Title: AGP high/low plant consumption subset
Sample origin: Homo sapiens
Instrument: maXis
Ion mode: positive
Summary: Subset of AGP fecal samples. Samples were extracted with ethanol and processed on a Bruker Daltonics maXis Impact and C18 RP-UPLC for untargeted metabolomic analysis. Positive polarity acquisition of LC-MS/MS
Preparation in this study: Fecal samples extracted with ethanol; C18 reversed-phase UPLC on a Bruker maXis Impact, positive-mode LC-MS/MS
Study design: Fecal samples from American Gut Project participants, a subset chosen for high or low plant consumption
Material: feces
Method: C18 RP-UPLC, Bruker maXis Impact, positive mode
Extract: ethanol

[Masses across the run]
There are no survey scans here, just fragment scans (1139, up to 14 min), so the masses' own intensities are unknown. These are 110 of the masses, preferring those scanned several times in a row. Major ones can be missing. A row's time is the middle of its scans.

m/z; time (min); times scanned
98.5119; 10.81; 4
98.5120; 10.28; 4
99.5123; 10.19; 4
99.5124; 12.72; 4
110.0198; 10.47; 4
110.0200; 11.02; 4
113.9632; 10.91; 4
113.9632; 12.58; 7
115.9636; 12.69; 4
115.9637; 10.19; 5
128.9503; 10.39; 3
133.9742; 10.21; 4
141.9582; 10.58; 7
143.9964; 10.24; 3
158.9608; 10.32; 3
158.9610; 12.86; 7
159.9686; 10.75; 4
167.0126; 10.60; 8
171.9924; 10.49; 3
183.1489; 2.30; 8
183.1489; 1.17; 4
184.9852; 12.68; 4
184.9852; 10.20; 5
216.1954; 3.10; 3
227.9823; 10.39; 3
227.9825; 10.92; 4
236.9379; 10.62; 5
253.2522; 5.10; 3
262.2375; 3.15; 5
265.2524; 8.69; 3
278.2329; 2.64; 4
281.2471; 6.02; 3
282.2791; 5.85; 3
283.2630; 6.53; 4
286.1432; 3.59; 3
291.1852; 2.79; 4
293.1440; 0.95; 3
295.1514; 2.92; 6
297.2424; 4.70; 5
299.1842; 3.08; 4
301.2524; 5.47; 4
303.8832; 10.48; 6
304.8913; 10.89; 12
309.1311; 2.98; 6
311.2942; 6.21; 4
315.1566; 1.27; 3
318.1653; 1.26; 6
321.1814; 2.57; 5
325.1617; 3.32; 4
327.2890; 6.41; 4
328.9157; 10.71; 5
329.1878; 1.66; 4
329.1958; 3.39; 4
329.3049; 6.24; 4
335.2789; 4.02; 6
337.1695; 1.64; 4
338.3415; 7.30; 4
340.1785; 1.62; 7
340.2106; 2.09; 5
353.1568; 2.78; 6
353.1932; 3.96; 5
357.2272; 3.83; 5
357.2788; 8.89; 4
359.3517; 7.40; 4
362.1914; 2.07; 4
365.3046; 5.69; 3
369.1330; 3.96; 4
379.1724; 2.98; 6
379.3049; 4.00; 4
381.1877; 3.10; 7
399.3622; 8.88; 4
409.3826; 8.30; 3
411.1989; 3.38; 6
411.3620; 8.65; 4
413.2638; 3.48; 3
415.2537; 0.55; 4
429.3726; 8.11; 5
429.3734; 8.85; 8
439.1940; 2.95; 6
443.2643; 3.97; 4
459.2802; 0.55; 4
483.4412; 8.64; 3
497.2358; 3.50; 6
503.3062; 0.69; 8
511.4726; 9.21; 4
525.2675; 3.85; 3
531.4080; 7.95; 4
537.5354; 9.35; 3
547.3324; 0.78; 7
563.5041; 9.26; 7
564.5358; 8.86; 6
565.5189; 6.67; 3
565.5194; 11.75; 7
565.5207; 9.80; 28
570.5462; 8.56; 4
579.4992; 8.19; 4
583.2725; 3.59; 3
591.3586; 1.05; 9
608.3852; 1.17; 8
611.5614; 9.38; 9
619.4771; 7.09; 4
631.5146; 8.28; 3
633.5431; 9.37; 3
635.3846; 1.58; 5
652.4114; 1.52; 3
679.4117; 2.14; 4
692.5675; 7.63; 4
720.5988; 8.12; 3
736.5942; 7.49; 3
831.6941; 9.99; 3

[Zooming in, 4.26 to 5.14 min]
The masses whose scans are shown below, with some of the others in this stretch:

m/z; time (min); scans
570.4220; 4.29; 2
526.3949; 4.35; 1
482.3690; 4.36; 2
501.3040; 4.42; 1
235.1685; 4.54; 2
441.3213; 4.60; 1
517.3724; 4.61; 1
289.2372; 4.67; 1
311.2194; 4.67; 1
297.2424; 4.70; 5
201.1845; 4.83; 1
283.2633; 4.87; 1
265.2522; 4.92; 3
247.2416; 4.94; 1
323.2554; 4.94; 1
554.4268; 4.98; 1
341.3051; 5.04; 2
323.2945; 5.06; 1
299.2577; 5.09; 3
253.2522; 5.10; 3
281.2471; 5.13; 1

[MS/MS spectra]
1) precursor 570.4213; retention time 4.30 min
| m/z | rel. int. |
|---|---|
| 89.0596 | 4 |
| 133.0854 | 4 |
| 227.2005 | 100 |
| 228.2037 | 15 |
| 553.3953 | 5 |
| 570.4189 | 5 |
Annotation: [M+NH4]+ of C28H56O10; probably CCCCCCCCCCCC(=O)OCCOCCOCCOCCOCCOCCOCCOCCO or a near isomer. Class: Fatty Acyls.
Peak assignments:
  570.4189: C28H60NO10+ precursor
  553.3953: C28H57O10+ loss of NH3
  227.2005: C14H27O2+
  133.0854: C6H13O3+
  89.0596: C4H9O2+

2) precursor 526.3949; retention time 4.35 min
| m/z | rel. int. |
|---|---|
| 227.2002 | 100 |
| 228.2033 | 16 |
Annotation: [M+NH4]+ of C26H52O9; probably CCCCCCCCCCCC(=O)OCCOCCOCCOCCOCCOCCOCCO or a near isomer.
Peak assignments:
  227.2002: C14H27O2+

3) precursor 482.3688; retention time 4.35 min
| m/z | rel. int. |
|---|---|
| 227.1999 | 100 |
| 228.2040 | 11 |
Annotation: [M+NH4]+ of C24H48O8; probably CCCCCCCCCCCC(=O)OCCOCCOCCOCCOCCOCCO or a near isomer.
Peak assignments:
  227.1999: C14H27O2+

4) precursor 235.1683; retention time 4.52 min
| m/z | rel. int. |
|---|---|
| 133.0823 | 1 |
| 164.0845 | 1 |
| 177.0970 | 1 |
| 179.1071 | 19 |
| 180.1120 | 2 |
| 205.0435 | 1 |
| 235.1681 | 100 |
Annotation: Likely formula C15H22O2 ([M+H]+, ion C15H23O2+). This scan alone may not settle the call.
Peak assignments:
  235.1681: C15H23O2+ precursor
  179.1071: C11H15O2+ loss of C4H8
Possible structures for C15H22O2 [M+H]+ (probability):
  heptyl 2-methylbenzoate, CCCCCCCOC(=O)c1ccccc1C, p=0.28
  other, p=0.72

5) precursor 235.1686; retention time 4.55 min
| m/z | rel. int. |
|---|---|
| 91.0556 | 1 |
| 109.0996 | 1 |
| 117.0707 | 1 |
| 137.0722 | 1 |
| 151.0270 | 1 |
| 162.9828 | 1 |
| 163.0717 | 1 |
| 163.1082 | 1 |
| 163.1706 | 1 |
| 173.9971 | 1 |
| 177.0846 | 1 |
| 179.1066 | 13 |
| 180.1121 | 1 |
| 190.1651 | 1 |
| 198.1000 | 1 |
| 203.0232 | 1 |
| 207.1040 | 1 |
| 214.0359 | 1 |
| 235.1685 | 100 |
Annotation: Likely formula C15H22O2 ([M+H]+, ion C15H23O2+).
Peak assignments:
  235.1685: C15H23O2+ precursor
  179.1066: C11H15O2+ loss of C4H8
Possible structures for C15H22O2 [M+H]+ (probability):
  heptyl 2-methylbenzoate, CCCCCCCOC(=O)c1ccccc1C, p=0.31
  other, p=0.69

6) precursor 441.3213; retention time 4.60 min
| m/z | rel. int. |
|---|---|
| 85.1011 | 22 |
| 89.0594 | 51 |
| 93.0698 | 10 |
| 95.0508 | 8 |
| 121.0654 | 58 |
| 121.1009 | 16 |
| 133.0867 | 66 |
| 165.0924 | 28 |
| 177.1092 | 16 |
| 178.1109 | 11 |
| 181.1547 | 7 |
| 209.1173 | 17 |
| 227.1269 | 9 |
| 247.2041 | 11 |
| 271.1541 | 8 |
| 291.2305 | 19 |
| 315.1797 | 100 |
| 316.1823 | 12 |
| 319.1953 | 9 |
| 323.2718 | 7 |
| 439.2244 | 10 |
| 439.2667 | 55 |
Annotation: Likely formula C25H44O6 ([M+H]+, ion C25H45O6+). This scan alone may not settle the call.
Peak assignments:
  323.2718: C24H35+
  315.1797: C16H27O6+
  291.2305: C19H31O2+
  271.1541: C14H23O5+
  247.2041: C17H27O+
  227.1269: C12H19O4+
  209.1173: C12H17O3+
  121.1009: C9H13+
  121.0654: C8H9O+
  93.0698: C7H9+
  85.1011: C6H13+
Possible structures for C25H44O6 [M+H]+ (probability):
  CCCCCCC(C)(C)c1ccc(OCCOCCOCCOCCOCCO)cc1, p=0.15
  CCCCCCCCCc1ccc(OCCOCCOCCOCCOCCO)cc1, p=0.09
  other, p=0.76

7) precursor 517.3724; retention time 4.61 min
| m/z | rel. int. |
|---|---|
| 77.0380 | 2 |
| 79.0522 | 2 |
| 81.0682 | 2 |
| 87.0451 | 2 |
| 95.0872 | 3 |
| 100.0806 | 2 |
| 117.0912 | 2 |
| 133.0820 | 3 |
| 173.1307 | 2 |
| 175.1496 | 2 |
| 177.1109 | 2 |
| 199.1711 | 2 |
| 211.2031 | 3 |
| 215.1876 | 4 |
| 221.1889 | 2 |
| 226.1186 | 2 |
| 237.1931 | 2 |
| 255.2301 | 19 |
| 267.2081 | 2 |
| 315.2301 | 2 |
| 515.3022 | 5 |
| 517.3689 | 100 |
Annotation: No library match. No formula scored well. By mass alone: 117.0912 C6H13O2+, 77.0380 C6H5+.

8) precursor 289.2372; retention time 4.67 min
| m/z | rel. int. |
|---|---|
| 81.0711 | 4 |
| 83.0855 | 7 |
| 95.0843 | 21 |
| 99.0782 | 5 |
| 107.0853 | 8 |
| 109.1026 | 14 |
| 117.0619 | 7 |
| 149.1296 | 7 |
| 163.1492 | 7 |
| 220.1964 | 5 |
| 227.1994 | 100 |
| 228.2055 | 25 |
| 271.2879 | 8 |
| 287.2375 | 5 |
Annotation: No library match. Ranked ion formulas (unconfirmed): C16H33O4+ 0.22. By mass alone: 83.0855 C6H11+.

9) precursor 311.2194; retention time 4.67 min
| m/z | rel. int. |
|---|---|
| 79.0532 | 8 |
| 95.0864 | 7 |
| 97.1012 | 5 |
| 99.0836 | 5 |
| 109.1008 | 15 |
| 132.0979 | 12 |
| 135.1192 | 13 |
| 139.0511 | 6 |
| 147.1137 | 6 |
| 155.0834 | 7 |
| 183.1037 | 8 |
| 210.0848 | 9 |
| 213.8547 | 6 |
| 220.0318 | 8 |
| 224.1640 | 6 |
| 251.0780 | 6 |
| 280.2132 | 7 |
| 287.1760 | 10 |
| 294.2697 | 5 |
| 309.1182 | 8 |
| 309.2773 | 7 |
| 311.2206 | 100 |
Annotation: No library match. No formula scored well. By mass alone: 109.1008 C8H13+, 97.1012 C7H13+.

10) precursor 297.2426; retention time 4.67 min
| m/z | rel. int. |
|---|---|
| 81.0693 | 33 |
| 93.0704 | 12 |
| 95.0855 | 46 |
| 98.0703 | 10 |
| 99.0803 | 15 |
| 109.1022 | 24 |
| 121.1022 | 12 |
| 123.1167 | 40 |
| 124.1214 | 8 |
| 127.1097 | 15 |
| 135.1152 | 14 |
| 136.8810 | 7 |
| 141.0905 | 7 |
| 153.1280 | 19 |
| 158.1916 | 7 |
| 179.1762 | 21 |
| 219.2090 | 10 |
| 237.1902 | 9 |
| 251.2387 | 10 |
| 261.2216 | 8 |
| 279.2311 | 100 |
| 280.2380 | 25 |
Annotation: Composition C18H33O3+; not identified further.
Peak assignments:
  279.2311: C18H31O2+ loss of H2O
  261.2216: C18H29O+ loss of 2 H2O
  153.1280: C10H17O+
  141.0905: C8H13O2+
  123.1167: C9H15+
  99.0803: C6H11O+
  95.0855: C7H11+
  93.0704: C7H9+
  81.0693: C6H9+

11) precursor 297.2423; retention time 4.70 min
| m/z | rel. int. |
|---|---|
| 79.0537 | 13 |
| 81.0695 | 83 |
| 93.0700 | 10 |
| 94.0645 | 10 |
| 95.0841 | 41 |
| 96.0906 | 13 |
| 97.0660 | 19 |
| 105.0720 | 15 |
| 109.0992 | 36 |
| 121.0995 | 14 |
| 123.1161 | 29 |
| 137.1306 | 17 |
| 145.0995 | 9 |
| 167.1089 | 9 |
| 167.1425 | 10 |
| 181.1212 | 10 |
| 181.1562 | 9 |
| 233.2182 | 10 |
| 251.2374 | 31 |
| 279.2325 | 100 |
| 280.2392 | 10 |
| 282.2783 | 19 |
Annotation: Composition C18H33O3+; not identified further.

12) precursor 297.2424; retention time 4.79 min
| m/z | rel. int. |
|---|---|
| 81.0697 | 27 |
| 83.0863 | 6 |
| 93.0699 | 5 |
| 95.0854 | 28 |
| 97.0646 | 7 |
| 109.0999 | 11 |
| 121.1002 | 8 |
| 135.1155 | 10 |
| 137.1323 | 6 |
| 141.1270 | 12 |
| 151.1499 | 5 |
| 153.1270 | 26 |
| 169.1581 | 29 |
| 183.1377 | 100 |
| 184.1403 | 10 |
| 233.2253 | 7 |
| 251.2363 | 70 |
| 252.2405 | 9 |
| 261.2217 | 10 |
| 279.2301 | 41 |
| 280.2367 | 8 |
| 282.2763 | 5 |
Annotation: Composition C18H33O3+; not identified further.
Peak assignments:
  279.2301: C18H31O2+ loss of H2O
  261.2217: C18H29O+ loss of 2 H2O
  251.2363: C17H31O+ loss of CH2O2
  233.2253: C17H29+ loss of CH2O2 + H2O
  183.1377: C11H19O2+
  169.1581: C11H21O+
  153.1270: C10H17O+
  141.1270: C9H17O+
  137.1323: C10H17+
  121.1002: C9H13+
  97.0646: C6H9O+
  95.0854: C7H11+
  93.0699: C7H9+
  83.0863: C6H11+
  81.0697: C6H9+

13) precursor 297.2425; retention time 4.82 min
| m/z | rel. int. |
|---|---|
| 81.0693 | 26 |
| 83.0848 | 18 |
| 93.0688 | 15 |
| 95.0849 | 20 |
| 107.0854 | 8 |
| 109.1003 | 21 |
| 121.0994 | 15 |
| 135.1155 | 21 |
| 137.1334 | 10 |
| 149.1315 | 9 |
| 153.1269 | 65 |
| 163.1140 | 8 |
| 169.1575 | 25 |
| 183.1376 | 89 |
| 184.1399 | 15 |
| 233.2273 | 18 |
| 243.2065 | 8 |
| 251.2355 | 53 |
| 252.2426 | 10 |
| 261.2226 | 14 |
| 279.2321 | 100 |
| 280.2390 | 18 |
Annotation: Composition C18H33O3+; not identified further.
Peak assignments:
  279.2321: C18H31O2+ loss of H2O
  251.2355: C17H31O+ loss of CH2O2
  183.1376: C11H19O2+
  169.1575: C11H21O+
  153.1269: C10H17O+
  149.1315: C11H17+
  109.1003: C8H13+
  107.0854: C8H11+
  95.0849: C7H11+
  93.0688: C7H9+
  83.0848: C6H11+
  81.0693: C6H9+

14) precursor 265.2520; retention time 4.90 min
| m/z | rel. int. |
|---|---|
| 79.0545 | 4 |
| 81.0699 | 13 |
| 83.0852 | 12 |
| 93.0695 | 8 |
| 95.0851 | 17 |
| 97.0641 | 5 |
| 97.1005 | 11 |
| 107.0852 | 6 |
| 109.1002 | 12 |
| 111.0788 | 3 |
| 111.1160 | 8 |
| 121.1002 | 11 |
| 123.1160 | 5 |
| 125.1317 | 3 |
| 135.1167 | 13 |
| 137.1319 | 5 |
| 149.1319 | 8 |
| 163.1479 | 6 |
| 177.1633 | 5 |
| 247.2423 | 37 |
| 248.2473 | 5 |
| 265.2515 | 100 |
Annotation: Composition C18H33O+; not identified further.
Peak assignments:
  265.2515: C18H33O+ precursor
  247.2423: C18H31+ loss of H2O
  177.1633: C13H21+ loss of C5H12O
  163.1479: C12H19+
  149.1319: C11H17+
  137.1319: C10H17+
  135.1167: C10H15+
  125.1317: C9H17+
  123.1160: C9H15+
  121.1002: C9H13+
  111.1160: C8H15+
  109.1002: C8H13+
  107.0852: C8H11+
  97.1005: C7H13+
  97.0641: C6H9O+
  95.0851: C7H11+
  93.0695: C7H9+
  83.0852: C6H11+
  81.0699: C6H9+
  79.0545: C6H7+

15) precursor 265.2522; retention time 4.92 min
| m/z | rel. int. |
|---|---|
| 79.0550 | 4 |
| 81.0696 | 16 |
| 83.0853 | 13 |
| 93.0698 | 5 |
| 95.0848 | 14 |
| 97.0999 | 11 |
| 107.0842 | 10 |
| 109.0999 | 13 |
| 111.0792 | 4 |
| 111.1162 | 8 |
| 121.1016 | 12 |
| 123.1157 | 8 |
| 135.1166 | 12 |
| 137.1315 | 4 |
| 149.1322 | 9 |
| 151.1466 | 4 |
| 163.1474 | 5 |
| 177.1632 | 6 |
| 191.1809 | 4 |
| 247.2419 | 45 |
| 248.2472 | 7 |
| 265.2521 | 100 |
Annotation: Composition C18H33O+; not identified further.
Peak assignments:
  265.2521: C18H33O+ precursor
  247.2419: C18H31+ loss of H2O
  177.1632: C13H21+ loss of C5H12O
  163.1474: C12H19+
  149.1322: C11H17+
  137.1315: C10H17+
  135.1166: C10H15+
  123.1157: C9H15+
  121.1016: C9H13+
  111.1162: C8H15+
  111.0792: C7H11O+
  95.0848: C7H11+
  93.0698: C7H9+
  83.0853: C6H11+
  81.0696: C6H9+
  79.0550: C6H7+

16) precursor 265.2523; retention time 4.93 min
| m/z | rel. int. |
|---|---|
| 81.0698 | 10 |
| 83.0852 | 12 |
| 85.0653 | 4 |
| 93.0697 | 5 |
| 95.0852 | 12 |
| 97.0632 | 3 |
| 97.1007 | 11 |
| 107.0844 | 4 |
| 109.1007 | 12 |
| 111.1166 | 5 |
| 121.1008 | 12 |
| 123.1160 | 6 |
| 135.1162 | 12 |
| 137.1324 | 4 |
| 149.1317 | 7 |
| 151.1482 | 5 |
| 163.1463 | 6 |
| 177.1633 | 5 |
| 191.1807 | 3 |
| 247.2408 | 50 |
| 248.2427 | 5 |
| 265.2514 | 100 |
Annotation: Composition C18H33O+; not identified further.
Peak assignments:
  265.2514: C18H33O+ precursor
  247.2408: C18H31+ loss of H2O
  177.1633: C13H21+ loss of C5H12O
  151.1482: C11H19+
  149.1317: C11H17+
  137.1324: C10H17+
  135.1162: C10H15+
  123.1160: C9H15+
  121.1008: C9H13+
  111.1166: C8H15+
  109.1007: C8H13+
  107.0844: C8H11+
  97.1007: C7H13+
  95.0852: C7H11+
  93.0697: C7H9+
  85.0653: C5H9O+
  83.0852: C6H11+
  81.0698: C6H9+

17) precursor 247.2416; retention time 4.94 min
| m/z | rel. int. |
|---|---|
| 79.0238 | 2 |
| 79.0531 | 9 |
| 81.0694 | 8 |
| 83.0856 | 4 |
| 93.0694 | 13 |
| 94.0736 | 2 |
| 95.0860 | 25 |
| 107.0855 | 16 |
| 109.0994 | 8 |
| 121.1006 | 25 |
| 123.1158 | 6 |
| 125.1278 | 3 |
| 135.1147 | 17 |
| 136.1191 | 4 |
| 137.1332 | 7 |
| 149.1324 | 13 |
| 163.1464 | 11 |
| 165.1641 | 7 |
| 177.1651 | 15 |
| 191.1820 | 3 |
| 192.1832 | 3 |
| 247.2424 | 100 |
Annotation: Composition C18H31+; not identified further.
Peak assignments:
  247.2424: C18H31+ precursor
  165.1641: C12H21+ loss of C6H10
  149.1324: C11H17+ loss of C7H14
  123.1158: C9H15+
  121.1006: C9H13+
  107.0855: C8H11+
  95.0860: C7H11+
  93.0694: C7H9+
  83.0856: C6H11+
  81.0694: C6H9+
  79.0531: C6H7+

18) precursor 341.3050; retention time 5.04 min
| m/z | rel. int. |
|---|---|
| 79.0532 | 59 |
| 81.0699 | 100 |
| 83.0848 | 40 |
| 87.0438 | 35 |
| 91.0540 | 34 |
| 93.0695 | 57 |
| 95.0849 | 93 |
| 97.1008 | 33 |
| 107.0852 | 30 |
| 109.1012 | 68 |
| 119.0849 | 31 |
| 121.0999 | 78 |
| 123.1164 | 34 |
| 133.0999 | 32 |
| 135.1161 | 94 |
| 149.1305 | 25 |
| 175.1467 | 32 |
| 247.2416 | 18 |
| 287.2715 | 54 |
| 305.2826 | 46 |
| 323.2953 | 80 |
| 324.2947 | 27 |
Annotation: Likely formula C21H40O3 ([M+H]+, ion C21H41O3+).
Peak assignments:
  305.2826: C21H37O+ loss of 2 H2O
  287.2715: C21H35+ loss of 3 H2O
  247.2416: C18H31+
  135.1161: C10H15+
  133.0999: C10H13+
  123.1164: C9H15+
  121.0999: C9H13+
  119.0849: C9H11+
  109.1012: C8H13+
  107.0852: C8H11+
  97.1008: C7H13+
  95.0849: C7H11+
  93.0695: C7H9+
  91.0540: C7H7+
  87.0438: C4H7O2+
  83.0848: C6H11+
  81.0699: C6H9+
  79.0532: C6H7+
Possible structures for C21H40O3 [M+H]+ (probability):
  henicosa-12,15-diene-1,2,4-triol, CCCCCC=CCC=CCCCCCCCC(O)CC(O)CO, p=0.27
  henicosa-12,15-diene-1,2,3-triol, CCCCCC=CCC=CCCCCCCCCC(O)C(O)CO, p=0.05
  other, p=0.68

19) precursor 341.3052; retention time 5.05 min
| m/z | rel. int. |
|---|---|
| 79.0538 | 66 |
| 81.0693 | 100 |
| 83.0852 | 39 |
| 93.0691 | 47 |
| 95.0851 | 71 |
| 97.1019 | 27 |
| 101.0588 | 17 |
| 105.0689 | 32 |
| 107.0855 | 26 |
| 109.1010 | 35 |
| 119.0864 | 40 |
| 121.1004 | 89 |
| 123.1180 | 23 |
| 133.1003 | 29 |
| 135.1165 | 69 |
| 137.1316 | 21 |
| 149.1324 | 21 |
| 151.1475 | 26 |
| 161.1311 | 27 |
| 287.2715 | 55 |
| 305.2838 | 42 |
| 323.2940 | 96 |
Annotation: Likely formula C21H40O3 ([M+H]+, ion C21H41O3+).
Peak assignments:
  323.2940: C21H39O2+ loss of H2O
  305.2838: C21H37O+ loss of 2 H2O
  287.2715: C21H35+ loss of 3 H2O
  151.1475: C11H19+
  149.1324: C11H17+
  137.1316: C10H17+
  135.1165: C10H15+
  133.1003: C10H13+
  121.1004: C9H13+
  109.1010: C8H13+
  107.0855: C8H11+
  105.0689: C8H9+
  101.0588: C5H9O2+
  97.1019: C7H13+
  95.0851: C7H11+
  93.0691: C7H9+
  83.0852: C6H11+
  81.0693: C6H9+
  79.0538: C6H7+
Possible structures for C21H40O3 [M+H]+ (probability):
  henicosa-12,15-diene-1,2,4-triol, CCCCCC=CCC=CCCCCCCCC(O)CC(O)CO, p=0.27
  henicosa-12,15-diene-1,2,3-triol, CCCCCC=CCC=CCCCCCCCCC(O)C(O)CO, p=0.05
  other, p=0.68

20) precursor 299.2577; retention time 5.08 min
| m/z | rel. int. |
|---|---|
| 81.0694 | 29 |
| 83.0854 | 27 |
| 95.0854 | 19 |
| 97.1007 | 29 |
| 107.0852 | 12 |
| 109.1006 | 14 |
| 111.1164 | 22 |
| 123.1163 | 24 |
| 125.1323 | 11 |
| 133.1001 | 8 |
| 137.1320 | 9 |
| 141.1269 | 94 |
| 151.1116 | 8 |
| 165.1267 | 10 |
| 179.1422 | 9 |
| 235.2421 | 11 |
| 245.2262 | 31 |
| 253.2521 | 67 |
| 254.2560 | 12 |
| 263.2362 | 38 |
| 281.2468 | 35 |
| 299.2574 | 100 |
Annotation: Composition C18H35O3+; not identified further.
Peak assignments:
  299.2574: C18H35O3+ precursor
  281.2468: C18H33O2+ loss of H2O
  263.2362: C18H31O+ loss of 2 H2O
  253.2521: C17H33O+ loss of CH2O2
  245.2262: C18H29+ loss of 3 H2O
  235.2421: C17H31+ loss of CH2O2 + H2O
  151.1116: C10H15O+
  141.1269: C9H17O+
  137.1320: C10H17+
  133.1001: C10H13+
  125.1323: C9H17+
  123.1163: C9H15+
  111.1164: C8H15+
  109.1006: C8H13+
  107.0852: C8H11+
  97.1007: C7H13+
  95.0854: C7H11+
  83.0854: C6H11+
  81.0694: C6H9+

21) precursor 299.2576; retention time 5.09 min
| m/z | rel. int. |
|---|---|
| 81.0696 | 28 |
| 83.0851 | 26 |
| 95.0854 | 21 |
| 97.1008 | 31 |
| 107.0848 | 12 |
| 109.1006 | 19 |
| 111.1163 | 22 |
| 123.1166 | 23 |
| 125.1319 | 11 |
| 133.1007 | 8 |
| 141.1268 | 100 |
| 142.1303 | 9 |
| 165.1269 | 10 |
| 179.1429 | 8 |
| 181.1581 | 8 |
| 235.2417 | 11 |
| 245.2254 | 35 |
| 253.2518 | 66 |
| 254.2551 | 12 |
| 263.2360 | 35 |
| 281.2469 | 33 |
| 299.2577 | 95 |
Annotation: Composition C18H35O3+; not identified further. Class: Fatty Acyls.
Peak assignments:
  299.2577: C18H35O3+ precursor
  281.2469: C18H33O2+ loss of H2O
  263.2360: C18H31O+ loss of 2 H2O
  253.2518: C17H33O+ loss of CH2O2
  245.2254: C18H29+ loss of 3 H2O
  235.2417: C17H31+ loss of CH2O2 + H2O
  181.1581: C12H21O+
  141.1268: C9H17O+
  133.1007: C10H13+
  125.1319: C9H17+
  123.1166: C9H15+
  111.1163: C8H15+
  109.1006: C8H13+
  107.0848: C8H11+
  97.1008: C7H13+
  95.0854: C7H11+
  83.0851: C6H11+
  81.0696: C6H9+

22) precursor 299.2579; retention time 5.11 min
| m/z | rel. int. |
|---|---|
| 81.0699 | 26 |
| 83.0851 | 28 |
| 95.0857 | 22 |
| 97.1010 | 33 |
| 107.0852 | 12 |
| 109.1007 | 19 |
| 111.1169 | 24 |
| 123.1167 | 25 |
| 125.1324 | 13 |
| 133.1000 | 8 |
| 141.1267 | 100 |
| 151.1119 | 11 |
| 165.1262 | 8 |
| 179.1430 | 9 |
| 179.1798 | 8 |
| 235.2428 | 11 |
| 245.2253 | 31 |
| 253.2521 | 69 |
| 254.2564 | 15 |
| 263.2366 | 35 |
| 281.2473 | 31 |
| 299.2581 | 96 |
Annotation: Composition C18H35O3+; not identified further. Class: Fatty Acyls.
Peak assignments:
  299.2581: C18H35O3+ precursor
  281.2473: C18H33O2+ loss of H2O
  263.2366: C18H31O+ loss of 2 H2O
  253.2521: C17H33O+ loss of CH2O2
  245.2253: C18H29+ loss of 3 H2O
  179.1798: C13H23+
  151.1119: C10H15O+
  141.1267: C9H17O+
  133.1000: C10H13+
  125.1324: C9H17+
  123.1167: C9H15+
  111.1169: C8H15+
  109.1007: C8H13+
  107.0852: C8H11+
  97.1010: C7H13+
  95.0857: C7H11+
  83.0851: C6H11+
  81.0699: C6H9+

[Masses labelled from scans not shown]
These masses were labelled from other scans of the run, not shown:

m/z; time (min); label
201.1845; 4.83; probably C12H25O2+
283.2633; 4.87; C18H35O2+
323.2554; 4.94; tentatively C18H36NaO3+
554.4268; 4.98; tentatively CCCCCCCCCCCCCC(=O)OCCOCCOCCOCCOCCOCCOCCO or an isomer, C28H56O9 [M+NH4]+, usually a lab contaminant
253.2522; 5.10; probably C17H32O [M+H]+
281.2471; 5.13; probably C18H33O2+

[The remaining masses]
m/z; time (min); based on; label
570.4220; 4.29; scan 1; likely CCCCCCCCCCCC(=O)OCCOCCOCCOCCOCCOCCOCCOCCO or an isomer, C28H56O10 [M+NH4]+, usually a lab contaminant
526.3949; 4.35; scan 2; likely CCCCCCCCCCCC(=O)OCCOCCOCCOCCOCCOCCOCCO or an isomer, C26H52O9 [M+NH4]+, usually a lab contaminant
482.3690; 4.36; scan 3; likely CCCCCCCCCCCC(=O)OCCOCCOCCOCCOCCOCCO or an isomer, C24H48O8 [M+NH4]+, usually a lab contaminant
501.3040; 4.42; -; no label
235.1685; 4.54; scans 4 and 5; probably C15H22O2 [M+H]+
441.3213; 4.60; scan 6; probably C25H44O6 [M+H]+
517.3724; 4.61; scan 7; no label
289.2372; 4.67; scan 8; no label
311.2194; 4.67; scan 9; no label
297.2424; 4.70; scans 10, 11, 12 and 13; C18H33O3+
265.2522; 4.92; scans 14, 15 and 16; C18H33O+
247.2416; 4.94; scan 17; C18H31+
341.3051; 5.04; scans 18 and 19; probably C21H40O3 [M+H]+
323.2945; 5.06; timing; probably [M+H-H2O]+ of the molecule that gives 341.3051 (C21H40O3)
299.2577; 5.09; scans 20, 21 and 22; C18H35O3+

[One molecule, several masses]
- At 5.04 min, 2 masses probably come from one molecule, C21H40O3: 341.3051 [M+H]+ and 323.2945 [M+H-H2O]+.